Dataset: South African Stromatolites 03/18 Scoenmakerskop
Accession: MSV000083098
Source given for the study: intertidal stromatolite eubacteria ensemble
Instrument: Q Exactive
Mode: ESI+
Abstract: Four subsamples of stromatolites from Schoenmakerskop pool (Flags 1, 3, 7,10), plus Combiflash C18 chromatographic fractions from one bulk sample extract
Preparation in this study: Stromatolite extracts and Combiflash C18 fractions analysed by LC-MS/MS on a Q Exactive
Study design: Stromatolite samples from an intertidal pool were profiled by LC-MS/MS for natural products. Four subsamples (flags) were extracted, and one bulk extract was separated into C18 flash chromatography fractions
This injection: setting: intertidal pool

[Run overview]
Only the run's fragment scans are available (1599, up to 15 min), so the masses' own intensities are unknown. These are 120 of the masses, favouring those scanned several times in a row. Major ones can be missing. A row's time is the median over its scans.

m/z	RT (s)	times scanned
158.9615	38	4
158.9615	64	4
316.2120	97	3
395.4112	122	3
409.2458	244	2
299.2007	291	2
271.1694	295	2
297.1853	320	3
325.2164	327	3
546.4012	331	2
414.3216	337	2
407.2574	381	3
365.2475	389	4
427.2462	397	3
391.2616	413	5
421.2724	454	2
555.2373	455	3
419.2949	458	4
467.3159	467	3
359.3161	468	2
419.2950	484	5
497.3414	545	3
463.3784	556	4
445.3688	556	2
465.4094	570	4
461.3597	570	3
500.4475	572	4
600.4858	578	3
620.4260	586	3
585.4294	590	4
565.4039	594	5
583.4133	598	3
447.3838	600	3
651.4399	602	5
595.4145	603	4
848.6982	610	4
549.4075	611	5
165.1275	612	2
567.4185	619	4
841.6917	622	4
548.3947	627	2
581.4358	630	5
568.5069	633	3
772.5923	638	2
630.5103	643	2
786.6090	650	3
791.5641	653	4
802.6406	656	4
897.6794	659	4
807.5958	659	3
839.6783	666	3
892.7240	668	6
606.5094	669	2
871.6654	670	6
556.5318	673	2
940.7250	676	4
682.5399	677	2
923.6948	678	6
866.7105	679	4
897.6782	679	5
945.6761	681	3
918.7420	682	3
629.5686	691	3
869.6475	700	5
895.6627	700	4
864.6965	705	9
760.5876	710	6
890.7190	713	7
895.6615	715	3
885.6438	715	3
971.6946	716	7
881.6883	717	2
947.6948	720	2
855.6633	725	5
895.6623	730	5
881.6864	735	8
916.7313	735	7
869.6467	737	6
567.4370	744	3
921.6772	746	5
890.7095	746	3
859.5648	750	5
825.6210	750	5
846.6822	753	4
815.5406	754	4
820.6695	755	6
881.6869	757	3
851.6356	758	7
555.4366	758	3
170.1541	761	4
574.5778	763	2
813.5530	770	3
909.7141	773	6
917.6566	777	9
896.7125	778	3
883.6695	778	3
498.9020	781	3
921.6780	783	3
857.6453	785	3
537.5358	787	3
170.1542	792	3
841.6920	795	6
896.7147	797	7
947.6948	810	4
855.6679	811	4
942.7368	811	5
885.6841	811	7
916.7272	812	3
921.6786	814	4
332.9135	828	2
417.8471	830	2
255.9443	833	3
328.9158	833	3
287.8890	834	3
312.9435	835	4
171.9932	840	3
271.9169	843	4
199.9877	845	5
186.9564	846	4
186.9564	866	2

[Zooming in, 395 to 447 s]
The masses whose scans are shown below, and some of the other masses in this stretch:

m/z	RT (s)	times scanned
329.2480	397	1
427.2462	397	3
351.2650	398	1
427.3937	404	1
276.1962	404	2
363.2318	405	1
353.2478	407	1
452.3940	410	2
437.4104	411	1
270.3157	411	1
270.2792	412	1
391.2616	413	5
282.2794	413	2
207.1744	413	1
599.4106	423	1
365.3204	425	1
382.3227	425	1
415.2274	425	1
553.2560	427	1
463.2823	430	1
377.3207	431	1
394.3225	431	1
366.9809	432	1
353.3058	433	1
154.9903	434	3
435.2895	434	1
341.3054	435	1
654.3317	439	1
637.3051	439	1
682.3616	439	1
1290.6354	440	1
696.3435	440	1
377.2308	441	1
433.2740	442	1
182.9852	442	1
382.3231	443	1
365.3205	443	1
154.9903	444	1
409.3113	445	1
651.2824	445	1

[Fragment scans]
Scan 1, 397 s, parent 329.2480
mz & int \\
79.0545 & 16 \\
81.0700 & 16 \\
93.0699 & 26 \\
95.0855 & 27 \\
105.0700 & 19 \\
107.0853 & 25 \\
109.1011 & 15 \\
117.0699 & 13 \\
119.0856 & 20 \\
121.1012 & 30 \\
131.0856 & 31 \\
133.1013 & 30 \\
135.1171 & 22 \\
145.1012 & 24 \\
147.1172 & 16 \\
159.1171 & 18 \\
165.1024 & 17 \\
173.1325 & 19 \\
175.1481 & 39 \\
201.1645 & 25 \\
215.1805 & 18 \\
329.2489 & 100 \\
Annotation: The ion is C22H33O2+. (p = 1.00). Class: Fatty Acyls.
Peak formulas, by exact mass:
  79.0545 C6H7+
  81.0700 C6H9+
  93.0699 C7H9+
  95.0855 C7H11+
  105.0700 C8H9+
  107.0853 C8H11+
  109.1011 C8H13+
  117.0699 C9H9+
  119.0856 C9H11+
  131.0856 C10H11+
  133.1013 C10H13+
  135.1171 C10H15+
  145.1012 C11H13+
  147.1172 C11H15+
  159.1171 C12H15+
  173.1325 C13H17+
  175.1481 C13H19+
  201.1645 C15H21+
  215.1805 C16H23+
  329.2489 C22H33O2+ (precursor)

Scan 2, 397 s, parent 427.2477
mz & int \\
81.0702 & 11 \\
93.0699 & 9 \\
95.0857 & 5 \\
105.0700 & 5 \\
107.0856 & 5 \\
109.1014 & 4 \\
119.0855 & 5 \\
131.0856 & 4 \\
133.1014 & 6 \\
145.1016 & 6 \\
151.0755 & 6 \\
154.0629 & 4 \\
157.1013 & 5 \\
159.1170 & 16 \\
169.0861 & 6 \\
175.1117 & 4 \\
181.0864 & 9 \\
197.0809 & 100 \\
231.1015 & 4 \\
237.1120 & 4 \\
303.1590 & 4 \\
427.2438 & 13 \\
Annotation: Ion formula probably C24H36NaO5+. This scan alone may not settle the call. (p = 0.84).
Peak formulas, by exact mass:
  81.0702 C6H9+
  93.0699 C7H9+
  95.0857 C7H11+
  105.0700 C8H9+
  107.0856 C8H11+
  109.1014 C8H13+
  119.0855 C9H11+
  133.1014 C10H13+
  145.1016 C11H13+
  151.0755 C9H11O2+
  157.1013 C12H13+
  159.1170 C12H15+
  169.0861 C9H13O3+
  175.1117 C12H15O+
  181.0864 C10H13O3+
  197.0809 C10H13O4+
  237.1120 C13H17O4+
  427.2438 C24H36NaO5+ (precursor)

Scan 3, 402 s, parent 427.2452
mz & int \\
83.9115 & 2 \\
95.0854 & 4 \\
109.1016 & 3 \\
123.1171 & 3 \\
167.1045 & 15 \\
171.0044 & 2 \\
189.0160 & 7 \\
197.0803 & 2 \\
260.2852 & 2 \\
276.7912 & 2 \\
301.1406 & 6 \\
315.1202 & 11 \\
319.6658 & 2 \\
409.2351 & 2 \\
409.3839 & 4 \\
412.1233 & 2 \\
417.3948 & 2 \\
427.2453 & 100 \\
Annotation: Ion C24H36NaO5+, likely [M+Na]+ of C24H36O5; structure open. (p = 0.93).
Ranked candidates for C24H36O5 [M+Na]+:
  CCCCC(CC)COC(=O)c1ccccc1C(=O)OCC(CC)CCC(C)=O (in silico), p=8%
  2-O-octanoyl 1-O-octyl benzene-1,2-dicarboxylate, CCCCCCCCOC(=O)c1ccccc1C(=O)OC(=O)CCCCCCC, p=5%
  other, p=87%
Peak formulas, by exact mass:
  95.0854 C7H11+
  109.1016 C8H13+
  123.1171 C9H15+
  167.1045 C8H16NaO2+
  189.0160 C8H6NaO4+
  197.0803 C10H13O4+
  301.1406 C16H22NaO4+
  315.1202 C16H20NaO5+
  409.2351 C24H34NaO4+
  427.2453 C24H36NaO5+ (precursor)

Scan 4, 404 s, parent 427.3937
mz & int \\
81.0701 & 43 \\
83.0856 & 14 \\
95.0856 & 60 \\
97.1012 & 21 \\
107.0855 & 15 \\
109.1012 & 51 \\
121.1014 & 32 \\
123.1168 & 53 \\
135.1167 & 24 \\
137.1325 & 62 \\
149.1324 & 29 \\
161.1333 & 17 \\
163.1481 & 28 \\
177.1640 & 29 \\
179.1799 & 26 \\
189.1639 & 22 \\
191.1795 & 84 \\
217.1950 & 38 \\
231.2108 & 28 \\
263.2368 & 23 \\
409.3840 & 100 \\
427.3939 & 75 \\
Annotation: Ion C30H51O+, likely [M+H]+ of C30H50O; structure open. (p = 0.97).
Peak formulas, by exact mass:
  81.0701 C6H9+
  83.0856 C6H11+
  95.0856 C7H11+
  97.1012 C7H13+
  107.0855 C8H11+
  109.1012 C8H13+
  123.1168 C9H15+
  135.1167 C10H15+
  137.1325 C10H17+
  149.1324 C11H17+
  161.1333 C12H17+
  163.1481 C12H19+
  177.1640 C13H21+
  179.1799 C13H23+
  189.1639 C14H21+
  191.1795 C14H23+
  217.1950 C16H25+
  231.2108 C17H27+
  263.2368 C18H31O+
  409.3840 C30H49+
  427.3939 C30H51O+ (precursor)

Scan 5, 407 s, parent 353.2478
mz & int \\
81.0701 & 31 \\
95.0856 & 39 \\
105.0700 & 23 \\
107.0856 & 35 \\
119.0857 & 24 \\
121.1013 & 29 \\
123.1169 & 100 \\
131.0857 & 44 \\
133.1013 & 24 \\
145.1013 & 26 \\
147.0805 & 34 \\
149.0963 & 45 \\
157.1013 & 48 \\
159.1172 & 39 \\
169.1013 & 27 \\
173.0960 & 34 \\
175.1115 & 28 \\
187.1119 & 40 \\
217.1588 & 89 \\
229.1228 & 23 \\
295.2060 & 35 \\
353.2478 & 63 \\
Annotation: The ion is C24H33O2+. (p = 1.00).
Peak formulas, by exact mass:
  81.0701 C6H9+
  95.0856 C7H11+
  105.0700 C8H9+
  107.0856 C8H11+
  119.0857 C9H11+
  123.1169 C9H15+
  131.0857 C10H11+
  133.1013 C10H13+
  145.1013 C11H13+
  147.0805 C10H11O+
  149.0963 C10H13O+
  157.1013 C12H13+
  159.1172 C12H15+
  169.1013 C13H13+
  173.0960 C12H13O+
  175.1115 C12H15O+
  187.1119 C13H15O+
  217.1588 C15H21O+
  229.1228 C15H17O2+
  295.2060 C21H27O+
  353.2478 C24H33O2+ (precursor)

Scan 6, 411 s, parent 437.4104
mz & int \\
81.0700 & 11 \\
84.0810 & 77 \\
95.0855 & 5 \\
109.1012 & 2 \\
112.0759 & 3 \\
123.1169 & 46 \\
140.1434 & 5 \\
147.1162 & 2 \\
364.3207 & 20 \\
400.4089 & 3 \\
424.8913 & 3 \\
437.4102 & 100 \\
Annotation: Ion C27H53N2O2+, likely [M+H]+ of C27H52N2O2; structure open. (p = 0.87).
Ranked candidates for C27H52N2O2 [M+H]+:
  CCCCCCCCCCCCCCCCC(=O)C(=O)NC1CC(C)(C)NC(C)(C)C1 (in silico), p=13%
  CCCCCCC(O)CC=CCCCCCCCC(=O)NC1CC(C)(C)NC(C)(C)C1 (in silico), p=7%
  other, p=80%
Peak formulas, by exact mass:
  81.0700 C6H9+
  84.0810 C5H10N+
  95.0855 C7H11+
  123.1169 C9H15+
  140.1434 C9H18N+
  364.3207 C23H42NO2+
  437.4102 C27H53N2O2+ (precursor)

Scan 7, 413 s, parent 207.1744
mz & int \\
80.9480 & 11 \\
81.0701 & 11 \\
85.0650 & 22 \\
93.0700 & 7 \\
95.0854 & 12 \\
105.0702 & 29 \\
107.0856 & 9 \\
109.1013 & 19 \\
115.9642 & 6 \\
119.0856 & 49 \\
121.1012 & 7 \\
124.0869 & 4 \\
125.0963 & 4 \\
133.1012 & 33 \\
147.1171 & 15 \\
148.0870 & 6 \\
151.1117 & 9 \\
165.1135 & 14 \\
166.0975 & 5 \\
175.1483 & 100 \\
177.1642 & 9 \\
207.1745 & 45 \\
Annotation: The ion is C14H23O+. (p = 0.99).
Peak formulas, by exact mass:
  81.0701 C6H9+
  85.0650 C5H9O+
  93.0700 C7H9+
  95.0854 C7H11+
  105.0702 C8H9+
  107.0856 C8H11+
  109.1013 C8H13+
  119.0856 C9H11+
  133.1012 C10H13+
  147.1171 C11H15+
  151.1117 C10H15O+
  175.1483 C13H19+
  177.1642 C13H21+
  207.1745 C14H23O+ (precursor)

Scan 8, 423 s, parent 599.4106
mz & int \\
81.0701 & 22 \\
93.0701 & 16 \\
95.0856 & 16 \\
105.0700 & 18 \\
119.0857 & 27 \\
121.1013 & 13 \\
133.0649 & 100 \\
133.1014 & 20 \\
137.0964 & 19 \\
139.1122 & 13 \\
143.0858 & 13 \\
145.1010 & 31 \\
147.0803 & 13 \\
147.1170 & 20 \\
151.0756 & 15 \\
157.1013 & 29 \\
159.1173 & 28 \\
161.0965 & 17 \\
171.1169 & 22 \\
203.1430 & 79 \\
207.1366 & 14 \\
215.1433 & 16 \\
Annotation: The ion is C40H55O4+. (p = 1.00).
Peak formulas, by exact mass:
  81.0701 C6H9+
  93.0701 C7H9+
  95.0856 C7H11+
  105.0700 C8H9+
  119.0857 C9H11+
  133.0649 C9H9O+
  133.1014 C10H13+
  137.0964 C9H13O+
  139.1122 C9H15O+
  143.0858 C11H11+
  145.1010 C11H13+
  147.0803 C10H11O+
  147.1170 C11H15+
  151.0756 C9H11O2+
  157.1013 C12H13+
  159.1173 C12H15+
  161.0965 C11H13O+
  171.1169 C13H15+
  203.1430 C14H19O+
  215.1433 C15H19O+

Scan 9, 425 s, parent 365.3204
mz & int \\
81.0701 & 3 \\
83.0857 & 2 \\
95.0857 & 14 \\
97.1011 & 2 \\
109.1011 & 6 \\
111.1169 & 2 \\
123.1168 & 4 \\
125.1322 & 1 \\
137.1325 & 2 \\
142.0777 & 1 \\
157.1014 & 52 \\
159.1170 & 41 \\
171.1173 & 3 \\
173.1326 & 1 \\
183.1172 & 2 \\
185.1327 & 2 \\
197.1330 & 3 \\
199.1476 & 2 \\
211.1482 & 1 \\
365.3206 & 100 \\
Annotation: Ion formula probably C27H41+. (p = 0.78).
Peak formulas, by exact mass:
  81.0701 C6H9+
  95.0857 C7H11+
  97.1011 C7H13+
  109.1011 C8H13+
  123.1168 C9H15+
  157.1014 C12H13+
  159.1170 C12H15+
  171.1173 C13H15+
  197.1330 C15H17+
  365.3206 C27H41+ (precursor)

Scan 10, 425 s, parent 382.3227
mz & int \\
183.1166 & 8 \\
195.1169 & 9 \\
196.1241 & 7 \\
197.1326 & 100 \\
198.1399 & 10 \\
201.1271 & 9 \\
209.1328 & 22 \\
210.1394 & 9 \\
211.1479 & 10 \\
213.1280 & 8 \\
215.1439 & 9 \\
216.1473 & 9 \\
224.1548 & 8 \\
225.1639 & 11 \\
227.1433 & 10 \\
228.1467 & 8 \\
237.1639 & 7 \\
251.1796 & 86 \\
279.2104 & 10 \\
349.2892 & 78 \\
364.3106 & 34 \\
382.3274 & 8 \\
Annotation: No confident formula. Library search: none.

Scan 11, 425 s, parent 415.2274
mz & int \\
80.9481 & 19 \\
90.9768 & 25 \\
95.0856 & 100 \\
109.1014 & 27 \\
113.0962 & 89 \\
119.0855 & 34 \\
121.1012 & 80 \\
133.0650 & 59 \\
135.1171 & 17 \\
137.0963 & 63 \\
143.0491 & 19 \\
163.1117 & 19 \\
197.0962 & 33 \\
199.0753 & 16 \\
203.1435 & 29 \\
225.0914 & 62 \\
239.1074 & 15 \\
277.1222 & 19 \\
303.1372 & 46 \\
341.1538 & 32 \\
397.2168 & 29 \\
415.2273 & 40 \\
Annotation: Level 4: C28H31O3+.
Peak formulas, by exact mass:
  95.0856 C7H11+
  109.1014 C8H13+
  113.0962 C7H13O+
  119.0855 C9H11+
  133.0650 C9H9O+
  135.1171 C10H15+
  137.0963 C9H13O+
  143.0491 C10H7O+
  163.1117 C11H15O+
  197.0962 C14H13O+
  199.0753 C13H11O2+
  203.1435 C14H19O+
  225.0914 C15H13O2+
  239.1074 C16H15O2+
  277.1222 C19H17O2+
  303.1372 C21H19O2+
  341.1538 C24H21O2+
  397.2168 C28H29O2+
  415.2273 C28H31O3+ (precursor)

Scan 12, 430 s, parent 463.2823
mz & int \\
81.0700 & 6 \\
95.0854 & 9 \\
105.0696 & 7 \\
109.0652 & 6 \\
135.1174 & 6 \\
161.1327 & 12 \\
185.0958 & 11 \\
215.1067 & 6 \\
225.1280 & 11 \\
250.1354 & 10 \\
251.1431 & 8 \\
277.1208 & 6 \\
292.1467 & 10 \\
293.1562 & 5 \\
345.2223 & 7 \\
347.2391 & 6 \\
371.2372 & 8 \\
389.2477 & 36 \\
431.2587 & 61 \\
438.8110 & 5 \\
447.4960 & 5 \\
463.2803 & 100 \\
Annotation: Low-mass fragments fit 161.1327 C12H17+, 135.1174 C10H15+, 109.0652 C7H9O+, 105.0696 C8H9+, 95.0854 C7H11+, 81.0700 C6H9+. No confident formula. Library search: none.

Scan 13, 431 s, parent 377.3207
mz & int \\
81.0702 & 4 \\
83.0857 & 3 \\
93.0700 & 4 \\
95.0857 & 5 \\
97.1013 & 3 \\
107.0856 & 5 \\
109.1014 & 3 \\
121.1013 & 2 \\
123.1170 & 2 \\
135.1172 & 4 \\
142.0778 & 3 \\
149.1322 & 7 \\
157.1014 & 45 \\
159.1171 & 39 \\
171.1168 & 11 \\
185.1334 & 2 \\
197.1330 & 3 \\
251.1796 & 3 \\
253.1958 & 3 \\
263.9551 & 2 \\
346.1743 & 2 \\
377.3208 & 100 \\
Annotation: The ion is C28H41+. (p = 0.99).
Ranked candidates for C28H44O2 [M+H-2H2O]+:
  CC1=C(C=CC2=CCCC3(C)C2CCC3C(C)C=CC(C)C(C)C)CC(O)CC1O, p=6%
  CC(C)C(C)C=CC(C)C1CCC2C3=C(CCC21C)C1(C)CCC(O)CC1(O)C=C3 (in silico), p=5%
  other, p=89%
Peak formulas, by exact mass:
  81.0702 C6H9+
  83.0857 C6H11+
  93.0700 C7H9+
  95.0857 C7H11+
  97.1013 C7H13+
  107.0856 C8H11+
  109.1014 C8H13+
  123.1170 C9H15+
  135.1172 C10H15+
  149.1322 C11H17+
  157.1014 C12H13+
  159.1171 C12H15+
  171.1168 C13H15+
  197.1330 C15H17+
  251.1796 C19H23+
  253.1958 C19H25+
  377.3208 C28H41+ (precursor)

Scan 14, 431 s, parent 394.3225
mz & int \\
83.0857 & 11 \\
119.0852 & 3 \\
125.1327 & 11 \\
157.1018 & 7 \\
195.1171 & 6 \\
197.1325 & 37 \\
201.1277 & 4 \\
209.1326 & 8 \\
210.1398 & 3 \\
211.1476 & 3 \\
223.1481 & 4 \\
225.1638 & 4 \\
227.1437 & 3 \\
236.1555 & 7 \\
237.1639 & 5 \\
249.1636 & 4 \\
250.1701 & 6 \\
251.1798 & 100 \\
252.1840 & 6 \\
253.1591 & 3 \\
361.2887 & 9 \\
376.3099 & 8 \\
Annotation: Low-mass fragments fit 157.1018 C12H13+, 125.1327 C9H17+, 83.0857 C6H11+. Ranked ion formulas (unconfirmed): C26H40N3+, score 0.50. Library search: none.

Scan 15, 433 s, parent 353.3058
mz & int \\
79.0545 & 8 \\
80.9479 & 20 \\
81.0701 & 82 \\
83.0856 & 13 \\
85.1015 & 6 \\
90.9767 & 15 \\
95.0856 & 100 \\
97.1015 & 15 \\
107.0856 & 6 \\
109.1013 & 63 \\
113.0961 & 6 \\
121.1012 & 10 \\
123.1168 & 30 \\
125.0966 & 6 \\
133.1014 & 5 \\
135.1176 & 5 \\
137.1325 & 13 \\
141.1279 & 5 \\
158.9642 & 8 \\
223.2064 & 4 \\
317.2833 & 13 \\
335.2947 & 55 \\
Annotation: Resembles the [M+H]+ spectrum of FA 20:2 (m/z 309.2788); the precursor differs by +C2H4O. That gives C22H40O3 ([M+H]+). The scaffold is a hypothesis.
Peak formulas, by exact mass:
  79.0545 C6H7+
  81.0701 C6H9+
  83.0856 C6H11+
  85.1015 C6H13+
  95.0856 C7H11+
  97.1015 C7H13+
  107.0856 C8H11+
  109.1013 C8H13+
  123.1168 C9H15+
  125.0966 C8H13O+
  133.1014 C10H13+
  135.1176 C10H15+
  137.1325 C10H17+
  141.1279 C9H17O+
  317.2833 C22H37O+
  335.2947 C22H39O2+

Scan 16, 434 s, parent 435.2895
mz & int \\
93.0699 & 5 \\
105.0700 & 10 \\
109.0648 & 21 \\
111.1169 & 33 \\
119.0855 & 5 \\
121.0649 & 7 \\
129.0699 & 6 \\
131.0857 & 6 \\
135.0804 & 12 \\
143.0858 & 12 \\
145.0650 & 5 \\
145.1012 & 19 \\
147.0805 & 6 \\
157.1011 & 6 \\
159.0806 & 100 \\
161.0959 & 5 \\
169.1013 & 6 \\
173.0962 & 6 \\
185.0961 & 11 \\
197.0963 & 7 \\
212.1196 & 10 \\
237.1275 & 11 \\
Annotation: Ion formula probably C29H39O3+. (p = 0.76).
Peak formulas, by exact mass:
  93.0699 C7H9+
  105.0700 C8H9+
  109.0648 C7H9O+
  111.1169 C8H15+
  119.0855 C9H11+
  121.0649 C8H9O+
  129.0699 C10H9+
  131.0857 C10H11+
  135.0804 C9H11O+
  143.0858 C11H11+
  145.0650 C10H9O+
  145.1012 C11H13+
  147.0805 C10H11O+
  157.1011 C12H13+
  159.0806 C11H11O+
  161.0959 C11H13O+
  169.1013 C13H13+
  173.0962 C12H13O+
  185.0961 C13H13O+
  197.0963 C14H13O+
  237.1275 C17H17O+

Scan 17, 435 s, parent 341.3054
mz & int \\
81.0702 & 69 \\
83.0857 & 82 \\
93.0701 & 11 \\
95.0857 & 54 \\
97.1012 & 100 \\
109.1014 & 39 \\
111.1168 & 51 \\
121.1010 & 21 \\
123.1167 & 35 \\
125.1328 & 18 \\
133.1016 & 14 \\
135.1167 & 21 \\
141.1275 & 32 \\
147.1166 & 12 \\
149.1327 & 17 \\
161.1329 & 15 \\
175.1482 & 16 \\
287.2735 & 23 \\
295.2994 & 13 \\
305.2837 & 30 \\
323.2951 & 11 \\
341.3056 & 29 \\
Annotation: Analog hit: Lactobacillic acid | CCCCCCC1CC1CCCCCCCCCC(=O)O | [M+H]+ | delta +44.0262 | +C2H4O. So [M+H]+ of C21H40O3. The scaffold is a hypothesis.
Peak formulas, by exact mass:
  81.0702 C6H9+
  83.0857 C6H11+
  93.0701 C7H9+
  95.0857 C7H11+
  97.1012 C7H13+
  109.1014 C8H13+
  111.1168 C8H15+
  123.1167 C9H15+
  125.1328 C9H17+
  135.1167 C10H15+
  141.1275 C9H17O+
  149.1327 C11H17+
  305.2837 C21H37O+
  323.2951 C21H39O2+
  341.3056 C21H41O3+ (precursor)

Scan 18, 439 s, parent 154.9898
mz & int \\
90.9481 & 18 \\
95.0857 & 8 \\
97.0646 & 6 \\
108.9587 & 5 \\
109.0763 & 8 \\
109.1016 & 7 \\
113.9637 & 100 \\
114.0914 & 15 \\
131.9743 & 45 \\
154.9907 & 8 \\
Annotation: Likely iron adduct ion: FeC4H7N2O+. (p = 0.92)

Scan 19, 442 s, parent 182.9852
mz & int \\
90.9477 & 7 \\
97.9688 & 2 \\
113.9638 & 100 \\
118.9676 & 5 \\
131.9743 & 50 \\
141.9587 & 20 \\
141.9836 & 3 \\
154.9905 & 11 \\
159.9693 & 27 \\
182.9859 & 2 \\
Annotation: Likely inorganic or metal-containing ion. (p = 0.80)

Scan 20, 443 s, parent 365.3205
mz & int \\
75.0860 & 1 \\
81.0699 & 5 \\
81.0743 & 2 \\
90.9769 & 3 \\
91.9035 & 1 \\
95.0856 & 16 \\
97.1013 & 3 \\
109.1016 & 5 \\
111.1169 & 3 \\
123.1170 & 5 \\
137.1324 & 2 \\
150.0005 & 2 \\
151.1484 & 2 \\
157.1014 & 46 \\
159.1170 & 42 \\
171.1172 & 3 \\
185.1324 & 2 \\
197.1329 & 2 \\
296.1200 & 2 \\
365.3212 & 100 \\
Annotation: Ion formula probably C27H41+. (p = 0.78).
Peak formulas, by exact mass:
  81.0699 C6H9+
  95.0856 C7H11+
  97.1013 C7H13+
  109.1016 C8H13+
  111.1169 C8H15+
  123.1170 C9H15+
  157.1014 C12H13+
  159.1170 C12H15+
  171.1172 C13H15+
  185.1324 C14H17+
  197.1329 C15H17+
  365.3212 C27H41+ (precursor)

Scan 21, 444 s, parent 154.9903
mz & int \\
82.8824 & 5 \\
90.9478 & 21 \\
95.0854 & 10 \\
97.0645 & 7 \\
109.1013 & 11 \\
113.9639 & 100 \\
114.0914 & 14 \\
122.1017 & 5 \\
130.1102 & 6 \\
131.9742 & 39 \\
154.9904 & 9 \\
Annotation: Likely iron adduct ion: FeC4H7N2O+. (p = 0.92)

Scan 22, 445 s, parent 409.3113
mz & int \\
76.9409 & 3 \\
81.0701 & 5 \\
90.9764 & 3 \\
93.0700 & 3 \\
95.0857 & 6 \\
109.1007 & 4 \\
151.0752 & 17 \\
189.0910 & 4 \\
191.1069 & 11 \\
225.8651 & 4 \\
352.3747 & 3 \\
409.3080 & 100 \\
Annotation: Ranked ion formulas (unconfirmed): C28H41O2+, score 0.66. Assuming C28H41O2+: assigned product ions: 191.1069 C12H15O2+, 189.0910 C12H13O2+, 151.0752 C9H11O2+, 109.1007 C8H13+, 95.0857 C7H11+, 93.0700 C7H9+, 81.0701 C6H9+. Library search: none.

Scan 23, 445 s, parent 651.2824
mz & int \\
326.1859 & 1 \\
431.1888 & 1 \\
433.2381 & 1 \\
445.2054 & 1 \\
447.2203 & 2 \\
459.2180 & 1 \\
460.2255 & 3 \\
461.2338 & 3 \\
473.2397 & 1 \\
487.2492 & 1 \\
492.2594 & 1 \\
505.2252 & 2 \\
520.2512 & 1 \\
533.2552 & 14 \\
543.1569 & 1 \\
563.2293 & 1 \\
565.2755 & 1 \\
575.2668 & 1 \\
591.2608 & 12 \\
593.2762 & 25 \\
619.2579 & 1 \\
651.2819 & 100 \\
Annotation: Mass differences fit C2H4O2 to 591.2608. Ranked ion formulas (unconfirmed): C40H40N2NaO5+, score 0.15. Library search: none.

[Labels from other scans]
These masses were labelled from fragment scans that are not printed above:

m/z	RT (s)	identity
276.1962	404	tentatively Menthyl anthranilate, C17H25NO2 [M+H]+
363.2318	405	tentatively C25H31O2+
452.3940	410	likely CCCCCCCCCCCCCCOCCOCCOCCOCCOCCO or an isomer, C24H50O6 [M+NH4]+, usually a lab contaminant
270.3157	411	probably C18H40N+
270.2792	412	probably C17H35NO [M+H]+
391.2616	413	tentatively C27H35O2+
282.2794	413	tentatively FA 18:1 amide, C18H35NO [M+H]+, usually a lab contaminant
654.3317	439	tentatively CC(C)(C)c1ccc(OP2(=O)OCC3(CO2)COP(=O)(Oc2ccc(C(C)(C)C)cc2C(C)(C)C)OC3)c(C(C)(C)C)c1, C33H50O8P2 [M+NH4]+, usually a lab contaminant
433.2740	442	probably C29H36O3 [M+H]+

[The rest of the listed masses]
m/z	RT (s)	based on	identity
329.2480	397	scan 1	C22H33O2+
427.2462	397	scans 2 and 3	probably C24H36O5 [M+Na]+
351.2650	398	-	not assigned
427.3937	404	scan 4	probably C30H50O [M+H]+
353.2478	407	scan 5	C24H33O2+
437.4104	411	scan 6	probably C27H52N2O2 [M+H]+
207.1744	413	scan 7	C14H23O+
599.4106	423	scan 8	C40H55O4+
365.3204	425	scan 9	tentatively C27H41+
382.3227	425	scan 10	not assigned
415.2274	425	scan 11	C28H31O3+
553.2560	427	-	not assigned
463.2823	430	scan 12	not assigned
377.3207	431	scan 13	C28H41+
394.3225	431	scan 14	not assigned
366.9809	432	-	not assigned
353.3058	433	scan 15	probably C22H40O3 [M+H]+
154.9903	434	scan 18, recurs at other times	probably an iron adduct ion (perhaps background, or a peak's tail)
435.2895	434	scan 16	tentatively C29H39O3+
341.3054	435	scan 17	probably C21H40O3 [M+H]+
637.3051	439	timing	probably [M+H]+ of the molecule that gives 654.3317 (C33H50O8P2), usually a lab contaminant
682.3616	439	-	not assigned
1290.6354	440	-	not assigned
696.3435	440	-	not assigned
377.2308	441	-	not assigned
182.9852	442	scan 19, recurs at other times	probably an inorganic or metal-containing ion (perhaps background, or a peak's tail)
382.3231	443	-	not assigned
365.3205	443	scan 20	tentatively C27H41+
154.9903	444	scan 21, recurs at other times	probably an iron adduct ion (perhaps background, or a peak's tail)
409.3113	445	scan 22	not assigned
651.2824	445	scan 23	not assigned

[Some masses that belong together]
- At 439 s, 2 masses probably come from one molecule, tentatively CC(C)(C)c1ccc(OP2(=O)OCC3(CO2)COP(=O)(Oc2ccc(C(C)(C)C)cc2C(C)(C)C)OC3)c(C(C)(C)C)c1 (C33H50O8P2), usually a lab contaminant: 654.3317 [M+NH4]+ and 637.3051 [M+H]+.